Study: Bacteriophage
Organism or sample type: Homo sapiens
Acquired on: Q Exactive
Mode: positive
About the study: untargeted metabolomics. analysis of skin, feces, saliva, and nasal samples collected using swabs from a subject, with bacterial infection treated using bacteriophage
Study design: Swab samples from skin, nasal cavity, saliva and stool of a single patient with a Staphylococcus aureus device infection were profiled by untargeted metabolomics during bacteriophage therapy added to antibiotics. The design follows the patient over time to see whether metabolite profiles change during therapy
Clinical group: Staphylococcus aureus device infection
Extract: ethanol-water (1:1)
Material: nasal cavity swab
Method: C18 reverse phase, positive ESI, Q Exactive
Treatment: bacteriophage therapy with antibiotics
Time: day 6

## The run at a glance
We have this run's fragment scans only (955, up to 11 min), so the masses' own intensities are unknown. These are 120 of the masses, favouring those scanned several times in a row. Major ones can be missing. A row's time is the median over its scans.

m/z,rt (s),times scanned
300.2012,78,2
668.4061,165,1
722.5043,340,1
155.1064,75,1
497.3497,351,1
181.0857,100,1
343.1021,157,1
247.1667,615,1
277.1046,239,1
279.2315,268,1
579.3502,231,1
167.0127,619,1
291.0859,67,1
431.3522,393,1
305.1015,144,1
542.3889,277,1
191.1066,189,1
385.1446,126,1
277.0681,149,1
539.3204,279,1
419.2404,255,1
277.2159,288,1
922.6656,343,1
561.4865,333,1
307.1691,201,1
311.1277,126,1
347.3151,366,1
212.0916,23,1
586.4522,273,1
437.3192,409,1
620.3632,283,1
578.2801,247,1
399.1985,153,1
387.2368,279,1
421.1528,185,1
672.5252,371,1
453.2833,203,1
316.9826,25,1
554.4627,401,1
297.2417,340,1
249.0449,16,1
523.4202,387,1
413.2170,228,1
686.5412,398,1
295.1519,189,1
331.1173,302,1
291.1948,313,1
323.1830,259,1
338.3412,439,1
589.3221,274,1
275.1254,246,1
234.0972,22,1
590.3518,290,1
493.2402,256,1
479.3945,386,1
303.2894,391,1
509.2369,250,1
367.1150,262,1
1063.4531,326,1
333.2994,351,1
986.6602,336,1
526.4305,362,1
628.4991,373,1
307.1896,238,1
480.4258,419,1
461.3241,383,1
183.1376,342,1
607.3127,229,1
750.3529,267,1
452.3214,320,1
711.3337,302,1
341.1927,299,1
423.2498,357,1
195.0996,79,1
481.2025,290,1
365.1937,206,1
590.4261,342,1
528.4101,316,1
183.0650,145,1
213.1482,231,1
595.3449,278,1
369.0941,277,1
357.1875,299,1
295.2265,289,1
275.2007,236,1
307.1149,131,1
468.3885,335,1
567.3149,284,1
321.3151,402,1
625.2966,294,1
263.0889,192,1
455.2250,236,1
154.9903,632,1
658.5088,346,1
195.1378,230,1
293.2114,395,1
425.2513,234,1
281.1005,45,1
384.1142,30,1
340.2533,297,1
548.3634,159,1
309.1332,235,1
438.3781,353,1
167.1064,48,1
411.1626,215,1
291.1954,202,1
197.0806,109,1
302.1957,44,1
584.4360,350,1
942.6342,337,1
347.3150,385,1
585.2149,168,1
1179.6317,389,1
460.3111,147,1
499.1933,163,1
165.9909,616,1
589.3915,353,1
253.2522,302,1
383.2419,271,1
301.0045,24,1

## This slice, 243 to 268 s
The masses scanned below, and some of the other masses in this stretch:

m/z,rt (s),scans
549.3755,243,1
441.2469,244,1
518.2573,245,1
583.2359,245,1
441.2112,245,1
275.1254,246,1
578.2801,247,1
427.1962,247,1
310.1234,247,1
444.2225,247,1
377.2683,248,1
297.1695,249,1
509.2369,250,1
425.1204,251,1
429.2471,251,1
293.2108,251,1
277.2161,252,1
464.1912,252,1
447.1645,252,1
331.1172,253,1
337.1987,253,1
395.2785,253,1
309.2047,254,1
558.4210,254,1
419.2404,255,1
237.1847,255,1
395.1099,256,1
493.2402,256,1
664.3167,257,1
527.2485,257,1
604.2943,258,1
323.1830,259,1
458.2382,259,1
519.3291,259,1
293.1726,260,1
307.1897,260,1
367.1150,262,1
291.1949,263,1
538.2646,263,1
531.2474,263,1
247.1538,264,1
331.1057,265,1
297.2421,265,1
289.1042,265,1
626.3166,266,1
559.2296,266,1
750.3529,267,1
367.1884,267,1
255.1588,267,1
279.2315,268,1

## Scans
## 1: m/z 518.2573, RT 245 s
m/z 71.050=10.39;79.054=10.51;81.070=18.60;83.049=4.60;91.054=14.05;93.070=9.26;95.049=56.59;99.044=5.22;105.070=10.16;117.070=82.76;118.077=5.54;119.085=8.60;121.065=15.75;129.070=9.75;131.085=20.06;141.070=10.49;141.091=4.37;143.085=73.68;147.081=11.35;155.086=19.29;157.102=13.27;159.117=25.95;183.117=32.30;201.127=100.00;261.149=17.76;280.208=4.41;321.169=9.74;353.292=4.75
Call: C24H40NO11+; most likely C24H36O11 as [M+NH4]+. No structure assigned. Estimated probability 0.95.
Assigned peaks:
  71.050 C4H7O+
  79.054 C6H7+
  81.070 C6H9+
  83.049 C5H7O+
  91.054 C7H7+
  93.070 C7H9+
  95.049 C6H7O+
  99.044 C5H7O2+
  105.070 C8H9+
  117.070 C9H9+
  119.085 C9H11+
  121.065 C8H9O+
  129.070 C10H9+
  131.085 C10H11+
  141.070 C11H9+
  141.091 C8H13O2+
  143.085 C11H11+
  147.081 C10H11O+
  155.086 C12H11+
  157.102 C12H13+
  159.117 C12H15+
  183.117 C14H15+
  201.127 C14H17O+
  261.149 C16H21O3+
  321.169 C18H25O5+ (loss of C6H15NO6)

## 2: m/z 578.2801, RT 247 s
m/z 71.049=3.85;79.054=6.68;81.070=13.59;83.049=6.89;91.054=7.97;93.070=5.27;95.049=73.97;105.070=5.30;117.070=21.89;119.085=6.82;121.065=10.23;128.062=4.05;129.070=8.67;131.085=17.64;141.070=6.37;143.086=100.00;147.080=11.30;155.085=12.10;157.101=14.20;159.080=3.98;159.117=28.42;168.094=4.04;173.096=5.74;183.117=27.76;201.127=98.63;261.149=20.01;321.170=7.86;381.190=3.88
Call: C26H44NO13+; most likely C26H40O13 as [M+NH4]+. No structure assigned. Estimated probability 0.95.
Assigned peaks:
  79.054 C6H7+
  81.070 C6H9+
  83.049 C5H7O+
  91.054 C7H7+
  93.070 C7H9+
  95.049 C6H7O+
  105.070 C8H9+
  117.070 C9H9+
  119.085 C9H11+
  121.065 C8H9O+
  129.070 C10H9+
  131.085 C10H11+
  141.070 C11H9+
  143.086 C11H11+
  147.080 C10H11O+
  155.085 C12H11+
  157.101 C12H13+
  159.117 C12H15+
  173.096 C12H13O+
  183.117 C14H15+
  201.127 C14H17O+
  261.149 C16H21O3+
  321.170 C18H25O5+

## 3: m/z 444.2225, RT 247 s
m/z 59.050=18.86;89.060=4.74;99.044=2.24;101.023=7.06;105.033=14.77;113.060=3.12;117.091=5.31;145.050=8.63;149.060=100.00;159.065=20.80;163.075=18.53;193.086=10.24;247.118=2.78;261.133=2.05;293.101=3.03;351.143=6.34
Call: C21H34NO9+; most likely C21H30O9 as [M+NH4]+. No structure assigned. Estimated probability 0.98. Class: Benzene and substituted derivatives.
Assigned peaks:
  59.050 C3H7O+
  89.060 C4H9O2+
  101.023 C4H5O3+
  105.033 C7H5O+
  117.091 C6H13O2+
  145.050 C6H9O4+
  149.060 C9H9O2+
  159.065 C7H11O4+
  163.075 C10H11O2+
  193.086 C11H13O3+
  351.143 C18H23O7+

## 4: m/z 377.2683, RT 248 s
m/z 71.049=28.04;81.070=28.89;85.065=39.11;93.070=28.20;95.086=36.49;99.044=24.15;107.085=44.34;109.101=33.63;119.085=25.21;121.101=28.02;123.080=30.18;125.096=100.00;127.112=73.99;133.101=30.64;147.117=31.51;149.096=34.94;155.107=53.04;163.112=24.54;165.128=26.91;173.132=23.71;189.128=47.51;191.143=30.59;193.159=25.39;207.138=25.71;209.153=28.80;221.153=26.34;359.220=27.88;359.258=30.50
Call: Level 4: C23H37O4+.
Assigned peaks:
  71.049 C4H7O+
  81.070 C6H9+
  85.065 C5H9O+
  93.070 C7H9+
  95.086 C7H11+
  99.044 C5H7O2+
  107.085 C8H11+
  109.101 C8H13+
  119.085 C9H11+
  121.101 C9H13+
  123.080 C8H11O+
  125.096 C8H13O+
  127.112 C8H15O+
  133.101 C10H13+
  147.117 C11H15+
  149.096 C10H13O+
  155.107 C9H15O2+
  163.112 C11H15O+
  165.128 C11H17O+
  173.132 C13H17+
  189.128 C13H17O+ (loss of C10H20O3)
  191.143 C13H19O+ (loss of C10H18O3)
  193.159 C13H21O+ (loss of C10H16O3)
  207.138 C13H19O2+ (loss of C10H18O2)
  209.153 C13H21O2+ (loss of C10H16O2)
  221.153 C14H21O2+ (loss of C9H16O2)
  359.258 C23H35O3+ (loss of H2O)

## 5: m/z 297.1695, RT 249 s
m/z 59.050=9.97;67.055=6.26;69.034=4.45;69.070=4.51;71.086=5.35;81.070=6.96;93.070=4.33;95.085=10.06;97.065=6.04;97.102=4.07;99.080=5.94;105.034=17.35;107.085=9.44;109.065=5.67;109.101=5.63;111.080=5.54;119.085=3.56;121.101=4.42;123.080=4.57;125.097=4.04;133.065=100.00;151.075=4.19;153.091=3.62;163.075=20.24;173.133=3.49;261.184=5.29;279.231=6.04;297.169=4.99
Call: Composition C16H25O5+; not identified further. Estimated probability 0.92.
Assigned peaks:
  59.050 C3H7O+
  67.055 C5H7+
  69.034 C4H5O+
  69.070 C5H9+
  71.086 C5H11+
  81.070 C6H9+
  93.070 C7H9+
  95.085 C7H11+
  97.065 C6H9O+
  97.102 C7H13+
  99.080 C6H11O+ (loss of C10H14O4)
  105.034 C7H5O+ (loss of C9H20O4)
  107.085 C8H11+ (loss of C8H14O5)
  109.065 C7H9O+ (loss of C9H16O4)
  109.101 C8H13+ (loss of C8H12O5)
  111.080 C7H11O+ (loss of C9H14O4)
  121.101 C9H13+ (loss of C7H12O5)
  123.080 C8H11O+ (loss of C8H14O4)
  125.097 C8H13O+ (loss of C8H12O4)
  133.065 C9H9O+ (loss of C7H16O4)
  151.075 C9H11O2+ (loss of C7H14O3)
  163.075 C10H11O2+ (loss of C6H14O3)
  297.169 C16H25O5+ precursor

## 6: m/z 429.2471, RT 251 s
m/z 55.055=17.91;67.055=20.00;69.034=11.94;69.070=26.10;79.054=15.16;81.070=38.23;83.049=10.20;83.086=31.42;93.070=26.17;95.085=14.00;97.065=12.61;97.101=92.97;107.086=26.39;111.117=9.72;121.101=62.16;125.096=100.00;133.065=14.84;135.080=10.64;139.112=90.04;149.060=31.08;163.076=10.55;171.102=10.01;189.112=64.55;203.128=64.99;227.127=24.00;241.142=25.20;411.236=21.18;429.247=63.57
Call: Composition C22H37O8+; not identified further. Estimated probability 0.98.
Assigned peaks:
  55.055 C4H7+
  67.055 C5H7+
  69.034 C4H5O+
  69.070 C5H9+
  79.054 C6H7+
  81.070 C6H9+
  83.049 C5H7O+
  83.086 C6H11+
  93.070 C7H9+
  95.085 C7H11+
  97.065 C6H9O+
  97.101 C7H13+
  107.086 C8H11+
  111.117 C8H15+
  121.101 C9H13+
  125.096 C8H13O+
  133.065 C9H9O+
  135.080 C9H11O+
  139.112 C9H15O+
  149.060 C9H9O2+
  163.076 C10H11O2+
  171.102 C9H15O3+
  189.112 C9H17O4+
  203.128 C10H19O4+
  227.127 C12H19O4+
  429.247 C22H37O8+ precursor

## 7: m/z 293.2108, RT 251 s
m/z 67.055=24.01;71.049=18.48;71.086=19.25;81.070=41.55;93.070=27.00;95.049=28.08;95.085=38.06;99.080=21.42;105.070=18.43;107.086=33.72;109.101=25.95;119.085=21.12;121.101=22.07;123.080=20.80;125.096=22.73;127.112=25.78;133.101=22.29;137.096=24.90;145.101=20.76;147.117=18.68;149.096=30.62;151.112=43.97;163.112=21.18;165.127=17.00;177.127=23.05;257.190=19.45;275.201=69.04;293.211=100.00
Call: Composition C18H29O3+; not identified further. Estimated probability 1.00. Class: Fatty Acyls.
Assigned peaks:
  67.055 C5H7+
  71.049 C4H7O+
  71.086 C5H11+
  81.070 C6H9+
  93.070 C7H9+
  95.049 C6H7O+ (loss of C12H22O2)
  95.085 C7H11+ (loss of C11H18O3)
  99.080 C6H11O+ (loss of C12H18O2)
  105.070 C8H9+ (loss of C10H20O3)
  107.086 C8H11+ (loss of C10H18O3)
  109.101 C8H13+ (loss of C10H16O3)
  119.085 C9H11+ (loss of C9H18O3)
  121.101 C9H13+ (loss of C9H16O3)
  123.080 C8H11O+ (loss of C10H18O2)
  125.096 C8H13O+ (loss of C10H16O2)
  127.112 C8H15O+ (loss of C10H14O2)
  133.101 C10H13+ (loss of C8H16O3)
  137.096 C9H13O+ (loss of C9H16O2)
  145.101 C11H13+ (loss of C7H16O3)
  147.117 C11H15+ (loss of C7H14O3)
  149.096 C10H13O+ (loss of C8H16O2)
  151.112 C10H15O+ (loss of C8H14O2)
  163.112 C11H15O+ (loss of C7H14O2)
  165.127 C11H17O+ (loss of C7H12O2)
  177.127 C12H17O+ (loss of C6H12O2)
  257.190 C18H25O+ (loss of 2 H2O)
  275.201 C18H27O2+ (loss of H2O)
  293.211 C18H29O3+ precursor

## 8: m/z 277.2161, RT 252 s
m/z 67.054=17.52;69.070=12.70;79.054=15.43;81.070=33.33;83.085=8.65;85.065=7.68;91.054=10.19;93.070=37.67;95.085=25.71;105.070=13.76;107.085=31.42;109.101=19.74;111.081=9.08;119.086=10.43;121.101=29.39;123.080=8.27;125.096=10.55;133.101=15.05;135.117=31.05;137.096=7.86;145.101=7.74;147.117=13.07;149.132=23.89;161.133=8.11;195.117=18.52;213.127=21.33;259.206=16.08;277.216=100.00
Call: Composition C18H29O2+; not identified further. Estimated probability 1.00.
Assigned peaks:
  67.054 C5H7+
  69.070 C5H9+
  79.054 C6H7+ (loss of C12H22O2)
  81.070 C6H9+ (loss of C12H20O2)
  83.085 C6H11+ (loss of C12H18O2)
  85.065 C5H9O+ (loss of C13H20O)
  91.054 C7H7+ (loss of C11H22O2)
  93.070 C7H9+ (loss of C11H20O2)
  95.085 C7H11+ (loss of C11H18O2)
  105.070 C8H9+ (loss of C10H20O2)
  107.085 C8H11+ (loss of C10H18O2)
  109.101 C8H13+ (loss of C10H16O2)
  111.081 C7H11O+ (loss of C11H18O)
  119.086 C9H11+ (loss of C9H18O2)
  121.101 C9H13+ (loss of C9H16O2)
  123.080 C8H11O+ (loss of C10H18O)
  125.096 C8H13O+ (loss of C10H16O)
  133.101 C10H13+ (loss of C8H16O2)
  135.117 C10H15+ (loss of C8H14O2)
  137.096 C9H13O+ (loss of C9H16O)
  145.101 C11H13+ (loss of C7H16O2)
  147.117 C11H15+ (loss of C7H14O2)
  149.132 C11H17+ (loss of C7H12O2)
  161.133 C12H17+ (loss of C6H12O2)
  259.206 C18H27O+ (loss of H2O)
  277.216 C18H29O2+ precursor

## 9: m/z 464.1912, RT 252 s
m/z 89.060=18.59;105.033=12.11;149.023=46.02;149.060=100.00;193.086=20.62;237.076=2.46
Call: C23H30NO9+; most likely C23H26O9 as [M+NH4]+. No structure assigned. Estimated probability 0.99. Class: Benzene and substituted derivatives.
Assigned peaks:
  89.060 C4H9O2+
  105.033 C7H5O+
  149.023 C8H5O3+
  149.060 C9H9O2+
  193.086 C11H13O3+
Candidates for C23H26O9 [M+NH4]+, with the chance of each:
  0.23 O=C(OCCOCCOC(=O)c1ccccc1C(=O)OCCOCCO)c1ccccc1 (in silico)
  0.77 none of these

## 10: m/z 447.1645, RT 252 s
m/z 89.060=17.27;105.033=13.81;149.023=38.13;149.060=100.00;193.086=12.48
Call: Comes out with scan 9, and together they fit one molecule, C23H26O9, as [M+NH4]+ there and [M+H]+ here. So this ion is probably C23H27O9+.
Assigned peaks:
  89.060 C4H9O2+
  105.033 C7H5O+
  149.023 C8H5O3+
  149.060 C9H9O2+
  193.086 C11H13O3+

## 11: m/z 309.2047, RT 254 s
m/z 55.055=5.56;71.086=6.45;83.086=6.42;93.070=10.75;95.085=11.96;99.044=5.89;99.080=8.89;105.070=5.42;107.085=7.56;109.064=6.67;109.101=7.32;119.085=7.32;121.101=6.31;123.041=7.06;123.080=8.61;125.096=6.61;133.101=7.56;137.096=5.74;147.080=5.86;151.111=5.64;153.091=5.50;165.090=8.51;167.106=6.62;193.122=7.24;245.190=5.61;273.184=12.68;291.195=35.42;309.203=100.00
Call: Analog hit: FA 18:2;O3 | [M+H-2H2O]+ | delta +15.9949 | +O. Ion formula C18H29O4+. Treat the relationship as a lead only.
Assigned peaks:
  55.055 C4H7+
  83.086 C6H11+
  93.070 C7H9+
  95.085 C7H11+
  99.080 C6H11O+
  105.070 C8H9+
  107.085 C8H11+
  109.064 C7H9O+
  109.101 C8H13+
  119.085 C9H11+ (loss of C9H18O4)
  121.101 C9H13+ (loss of C9H16O4)
  123.080 C8H11O+ (loss of C10H18O3)
  125.096 C8H13O+ (loss of C10H16O3)
  133.101 C10H13+ (loss of C8H16O4)
  137.096 C9H13O+ (loss of C9H16O3)
  147.080 C10H11O+ (loss of C8H18O3)
  151.111 C10H15O+ (loss of C8H14O3)
  153.091 C9H13O2+ (loss of C9H16O2)
  167.106 C10H15O2+ (loss of C8H14O2)
  245.190 C17H25O+ (loss of CH2O2 + H2O)
  273.184 C18H25O2+ (loss of 2 H2O)
  291.195 C18H27O3+ (loss of H2O)
  309.203 C18H29O4+ precursor

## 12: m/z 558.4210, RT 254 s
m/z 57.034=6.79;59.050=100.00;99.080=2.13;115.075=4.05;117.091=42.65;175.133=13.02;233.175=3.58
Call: [M+NH4]+ of C27H56O10: PPG (9), CC(O)COC(C)COC(C)COC(C)COC(C)COC(C)COC(C)COC(C)COC(C)CO. Estimated probability 0.97. Class: Organooxygen compounds.
Assigned peaks:
  57.034 C3H5O+
  59.050 C3H7O+
  115.075 C6H11O2+
  117.091 C6H13O2+
  175.133 C9H19O3+
Candidates for C27H56O10 [M+NH4]+, with the chance of each:
  0.97 PPG (9), CC(O)COC(C)COC(C)COC(C)COC(C)COC(C)COC(C)COC(C)COC(C)CO
  0.03 none of these

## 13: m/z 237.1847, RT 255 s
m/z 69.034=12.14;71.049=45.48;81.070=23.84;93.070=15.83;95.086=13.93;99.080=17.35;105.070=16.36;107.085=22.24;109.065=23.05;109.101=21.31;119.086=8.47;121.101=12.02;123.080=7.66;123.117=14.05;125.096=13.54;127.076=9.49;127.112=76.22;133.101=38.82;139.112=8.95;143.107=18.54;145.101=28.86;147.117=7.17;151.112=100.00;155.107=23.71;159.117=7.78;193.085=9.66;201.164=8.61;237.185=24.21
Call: Composition C15H25O2+; not identified further. Estimated probability 1.00.
Assigned peaks:
  69.034 C4H5O+ (loss of C11H20O)
  71.049 C4H7O+ (loss of C11H18O)
  81.070 C6H9+ (loss of C9H16O2)
  93.070 C7H9+ (loss of C8H16O2)
  95.086 C7H11+ (loss of C8H14O2)
  99.080 C6H11O+ (loss of C9H14O)
  105.070 C8H9+ (loss of C7H16O2)
  107.085 C8H11+ (loss of C7H14O2)
  109.065 C7H9O+ (loss of C8H16O)
  109.101 C8H13+ (loss of C7H12O2)
  119.086 C9H11+ (loss of C6H14O2)
  121.101 C9H13+ (loss of C6H12O2)
  123.080 C8H11O+ (loss of C7H14O)
  123.117 C9H15+ (loss of C6H10O2)
  125.096 C8H13O+ (loss of C7H12O)
  127.076 C7H11O2+ (loss of C8H14)
  127.112 C8H15O+ (loss of C7H10O)
  133.101 C10H13+ (loss of C5H12O2)
  139.112 C9H15O+ (loss of C6H10O)
  143.107 C8H15O2+ (loss of C7H10)
  147.117 C11H15+ (loss of C4H10O2)
  151.112 C10H15O+ (loss of C5H10O)
  155.107 C9H15O2+ (loss of C6H10)
  159.117 C12H15+
  201.164 C15H21+ (loss of 2 H2O)
  237.185 C15H25O2+ precursor

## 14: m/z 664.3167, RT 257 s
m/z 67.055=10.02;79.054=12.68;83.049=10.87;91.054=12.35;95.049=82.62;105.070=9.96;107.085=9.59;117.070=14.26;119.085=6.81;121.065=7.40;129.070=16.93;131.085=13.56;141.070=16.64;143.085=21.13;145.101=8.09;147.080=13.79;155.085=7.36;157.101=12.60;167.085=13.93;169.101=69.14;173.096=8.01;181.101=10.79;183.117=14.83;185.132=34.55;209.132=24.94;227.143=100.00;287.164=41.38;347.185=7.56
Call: C30H50NO15+; most likely C30H46O15 as [M+NH4]+. No structure assigned. Estimated probability 0.92.
Assigned peaks:
  67.055 C5H7+
  79.054 C6H7+
  83.049 C5H7O+
  91.054 C7H7+
  95.049 C6H7O+
  105.070 C8H9+
  107.085 C8H11+
  117.070 C9H9+
  119.085 C9H11+
  121.065 C8H9O+
  129.070 C10H9+
  131.085 C10H11+
  141.070 C11H9+
  143.085 C11H11+
  145.101 C11H13+
  147.080 C10H11O+
  155.085 C12H11+
  157.101 C12H13+
  167.085 C13H11+
  169.101 C13H13+
  173.096 C12H13O+
  181.101 C14H13+
  183.117 C14H15+
  185.132 C14H17+
  209.132 C16H17+
  227.143 C16H19O+
  287.164 C18H23O3+
  347.185 C20H27O5+

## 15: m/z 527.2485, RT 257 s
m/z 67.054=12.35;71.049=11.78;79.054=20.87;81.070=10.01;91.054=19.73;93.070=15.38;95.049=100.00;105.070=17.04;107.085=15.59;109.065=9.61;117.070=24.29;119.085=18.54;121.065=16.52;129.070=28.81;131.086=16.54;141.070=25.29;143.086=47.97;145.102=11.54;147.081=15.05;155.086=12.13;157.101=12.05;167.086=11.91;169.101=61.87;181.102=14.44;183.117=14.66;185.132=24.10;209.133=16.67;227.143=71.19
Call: Composition C26H39O11+; not identified further. Estimated probability 0.98.
Assigned peaks:
  67.054 C5H7+
  71.049 C4H7O+
  79.054 C6H7+
  81.070 C6H9+
  91.054 C7H7+
  93.070 C7H9+
  95.049 C6H7O+
  105.070 C8H9+
  107.085 C8H11+
  109.065 C7H9O+
  117.070 C9H9+
  119.085 C9H11+
  121.065 C8H9O+
  129.070 C10H9+
  131.086 C10H11+
  141.070 C11H9+
  143.086 C11H11+
  145.102 C11H13+
  147.081 C10H11O+
  155.086 C12H11+
  157.101 C12H13+
  167.086 C13H11+
  169.101 C13H13+
  181.102 C14H13+
  183.117 C14H15+
  185.132 C14H17+
  209.133 C16H17+
  227.143 C16H19O+

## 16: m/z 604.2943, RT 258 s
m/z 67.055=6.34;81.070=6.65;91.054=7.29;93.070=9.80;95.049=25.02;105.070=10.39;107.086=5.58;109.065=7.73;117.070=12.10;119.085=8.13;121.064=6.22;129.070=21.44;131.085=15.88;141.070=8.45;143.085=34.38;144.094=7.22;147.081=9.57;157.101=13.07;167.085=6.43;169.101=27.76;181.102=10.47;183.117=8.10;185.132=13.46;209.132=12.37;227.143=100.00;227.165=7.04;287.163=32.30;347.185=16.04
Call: C28H46NO13+; most likely C28H42O13 as [M+NH4]+. No structure assigned. Estimated probability 0.99.
Assigned peaks:
  67.055 C5H7+
  81.070 C6H9+
  91.054 C7H7+
  93.070 C7H9+
  95.049 C6H7O+
  105.070 C8H9+
  107.086 C8H11+
  109.065 C7H9O+
  117.070 C9H9+
  119.085 C9H11+
  121.064 C8H9O+
  129.070 C10H9+
  131.085 C10H11+
  141.070 C11H9+
  143.085 C11H11+
  147.081 C10H11O+
  157.101 C12H13+
  167.085 C13H11+
  169.101 C13H13+
  181.102 C14H13+
  183.117 C14H15+
  185.132 C14H17+
  209.132 C16H17+
  227.143 C16H19O+
  287.163 C18H23O3+
  347.185 C20H27O5+

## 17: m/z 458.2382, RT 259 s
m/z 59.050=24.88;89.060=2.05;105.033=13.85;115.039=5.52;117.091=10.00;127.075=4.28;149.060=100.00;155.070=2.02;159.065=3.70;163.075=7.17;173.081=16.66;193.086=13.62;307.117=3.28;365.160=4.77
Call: C22H36NO9+; most likely C22H32O9 as [M+NH4]+. No structure assigned. Estimated probability 0.95. Class: Benzene and substituted derivatives.
Assigned peaks:
  59.050 C3H7O+
  105.033 C7H5O+
  115.039 C5H7O3+
  117.091 C6H13O2+
  127.075 C7H11O2+
  149.060 C9H9O2+
  163.075 C10H11O2+
  173.081 C8H13O4+
  193.086 C11H13O3+
  365.160 C19H25O7+

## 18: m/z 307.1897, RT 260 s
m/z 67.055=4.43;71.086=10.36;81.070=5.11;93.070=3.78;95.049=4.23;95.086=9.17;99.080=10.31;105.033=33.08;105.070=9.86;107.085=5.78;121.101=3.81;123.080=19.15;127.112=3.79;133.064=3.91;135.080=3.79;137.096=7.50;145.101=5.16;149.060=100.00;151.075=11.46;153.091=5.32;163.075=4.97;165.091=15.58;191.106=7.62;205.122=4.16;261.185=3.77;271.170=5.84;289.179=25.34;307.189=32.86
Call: Best ion formula, uncertain: C18H27O4+. Estimated probability 0.80.
Assigned peaks:
  67.055 C5H7+
  71.086 C5H11+
  81.070 C6H9+
  95.049 C6H7O+
  95.086 C7H11+
  99.080 C6H11O+
  105.033 C7H5O+
  105.070 C8H9+
  107.085 C8H11+
  123.080 C8H11O+ (loss of C10H16O3)
  137.096 C9H13O+ (loss of C9H14O3)
  145.101 C11H13+ (loss of C7H14O4)
  149.060 C9H9O2+ (loss of C9H18O2)
  151.075 C9H11O2+ (loss of C9H16O2)
  153.091 C9H13O2+ (loss of C9H14O2)
  163.075 C10H11O2+ (loss of C8H16O2)
  165.091 C10H13O2+ (loss of C8H14O2)
  191.106 C12H15O2+ (loss of C6H12O2)
  205.122 C13H17O2+ (loss of C5H10O2)
  271.170 C18H23O2+ (loss of 2 H2O)
  289.179 C18H25O3+ (loss of H2O)
  307.189 C18H27O4+ precursor

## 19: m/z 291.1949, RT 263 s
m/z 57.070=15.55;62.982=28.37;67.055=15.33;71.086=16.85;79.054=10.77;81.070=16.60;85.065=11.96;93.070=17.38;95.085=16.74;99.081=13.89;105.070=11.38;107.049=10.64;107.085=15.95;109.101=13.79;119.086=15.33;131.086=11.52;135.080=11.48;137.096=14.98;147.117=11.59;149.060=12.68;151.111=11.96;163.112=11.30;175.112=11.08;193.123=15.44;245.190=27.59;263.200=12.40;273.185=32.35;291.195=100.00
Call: Composition C18H27O3+; not identified further. Estimated probability 1.00.
Assigned peaks:
  57.070 C4H9+
  67.055 C5H7+
  71.086 C5H11+
  79.054 C6H7+
  81.070 C6H9+
  85.065 C5H9O+
  93.070 C7H9+ (loss of C11H18O3)
  95.085 C7H11+ (loss of C11H16O3)
  99.081 C6H11O+ (loss of C12H16O2)
  105.070 C8H9+ (loss of C10H18O3)
  107.049 C7H7O+ (loss of C11H20O2)
  107.085 C8H11+ (loss of C10H16O3)
  109.101 C8H13+ (loss of C10H14O3)
  119.086 C9H11+ (loss of C9H16O3)
  131.086 C10H11+ (loss of C8H16O3)
  135.080 C9H11O+ (loss of C9H16O2)
  137.096 C9H13O+ (loss of C9H14O2)
  147.117 C11H15+ (loss of C7H12O3)
  149.060 C9H9O2+ (loss of C9H18O)
  151.111 C10H15O+ (loss of C8H12O2)
  163.112 C11H15O+ (loss of C7H12O2)
  175.112 C12H15O+ (loss of C6H12O2)
  193.123 C12H17O2+ (loss of C6H10O)
  245.190 C17H25O+ (loss of CH2O2)
  263.200 C17H27O2+ (loss of CO)
  273.185 C18H25O2+ (loss of H2O)
  291.195 C18H27O3+ precursor

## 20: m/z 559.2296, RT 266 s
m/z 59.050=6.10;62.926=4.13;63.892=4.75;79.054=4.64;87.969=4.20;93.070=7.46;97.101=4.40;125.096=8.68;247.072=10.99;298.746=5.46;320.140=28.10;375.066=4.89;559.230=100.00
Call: C31H36NaO8+; most likely C31H36O8 as [M+Na]+. No structure assigned. This ion alone may not settle the call. Estimated probability 0.83.
Assigned peaks:
  59.050 C3H7O+
  79.054 C6H7+
  93.070 C7H9+
  97.101 C7H13+
  125.096 C8H13O+
  247.072 C15H12NaO2+
  320.140 C21H20O3+•
  559.230 C31H36NaO8+ precursor

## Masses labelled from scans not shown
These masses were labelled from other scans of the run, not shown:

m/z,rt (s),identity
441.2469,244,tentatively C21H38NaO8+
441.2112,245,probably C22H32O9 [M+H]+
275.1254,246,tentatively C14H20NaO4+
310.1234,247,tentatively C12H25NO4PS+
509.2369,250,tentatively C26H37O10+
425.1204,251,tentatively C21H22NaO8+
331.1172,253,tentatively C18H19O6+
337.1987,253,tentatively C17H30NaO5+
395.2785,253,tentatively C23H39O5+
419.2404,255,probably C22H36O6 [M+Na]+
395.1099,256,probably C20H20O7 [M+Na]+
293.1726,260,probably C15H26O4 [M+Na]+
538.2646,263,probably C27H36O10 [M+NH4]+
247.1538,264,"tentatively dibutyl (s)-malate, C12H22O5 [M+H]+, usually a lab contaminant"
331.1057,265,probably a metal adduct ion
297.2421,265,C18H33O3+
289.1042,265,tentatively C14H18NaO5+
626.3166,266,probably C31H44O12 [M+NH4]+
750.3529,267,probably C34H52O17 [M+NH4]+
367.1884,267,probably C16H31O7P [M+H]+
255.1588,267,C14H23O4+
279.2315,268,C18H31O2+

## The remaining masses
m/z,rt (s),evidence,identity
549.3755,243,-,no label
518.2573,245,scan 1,probably C24H36O11 [M+NH4]+
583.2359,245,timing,probably [M+Na]+ of the molecule that gives 578.2801 (C26H40O13)
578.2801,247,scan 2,probably C26H40O13 [M+NH4]+
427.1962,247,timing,probably [M+H]+ of the molecule that gives 444.2225 (C21H30O9)
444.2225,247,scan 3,probably C21H30O9 [M+NH4]+
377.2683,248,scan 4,C23H37O4+
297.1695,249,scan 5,C16H25O5+
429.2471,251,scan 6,C22H37O8+
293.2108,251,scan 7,C18H29O3+
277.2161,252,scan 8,C18H29O2+
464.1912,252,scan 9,probably C23H26O9 [M+NH4]+
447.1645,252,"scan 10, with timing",probably [M+H]+ of the molecule that gives 464.1912 (C23H26O9)
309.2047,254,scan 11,C18H29O4+
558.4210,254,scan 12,"PPG (9), C27H56O10 [M+NH4]+, usually a lab contaminant"
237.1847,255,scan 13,C15H25O2+
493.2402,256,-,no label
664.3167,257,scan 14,probably C30H46O15 [M+NH4]+
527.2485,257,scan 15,C26H39O11+
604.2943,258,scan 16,probably C28H42O13 [M+NH4]+
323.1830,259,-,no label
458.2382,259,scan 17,probably C22H32O9 [M+NH4]+
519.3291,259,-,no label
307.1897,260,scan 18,tentatively C18H27O4+
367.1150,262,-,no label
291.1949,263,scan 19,C18H27O3+
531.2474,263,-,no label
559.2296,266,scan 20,probably C31H36O8 [M+Na]+

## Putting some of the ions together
- At 247 s, 2 masses probably come from one molecule, C26H40O13: 578.2801 [M+NH4]+ and 583.2359 [M+Na]+.
- At 247 s, 2 masses probably come from one molecule, C21H30O9: 444.2225 [M+NH4]+ and 427.1962 [M+H]+.
- At 252 s, 2 masses probably come from one molecule, C23H26O9: 464.1912 [M+NH4]+ and 447.1645 [M+H]+.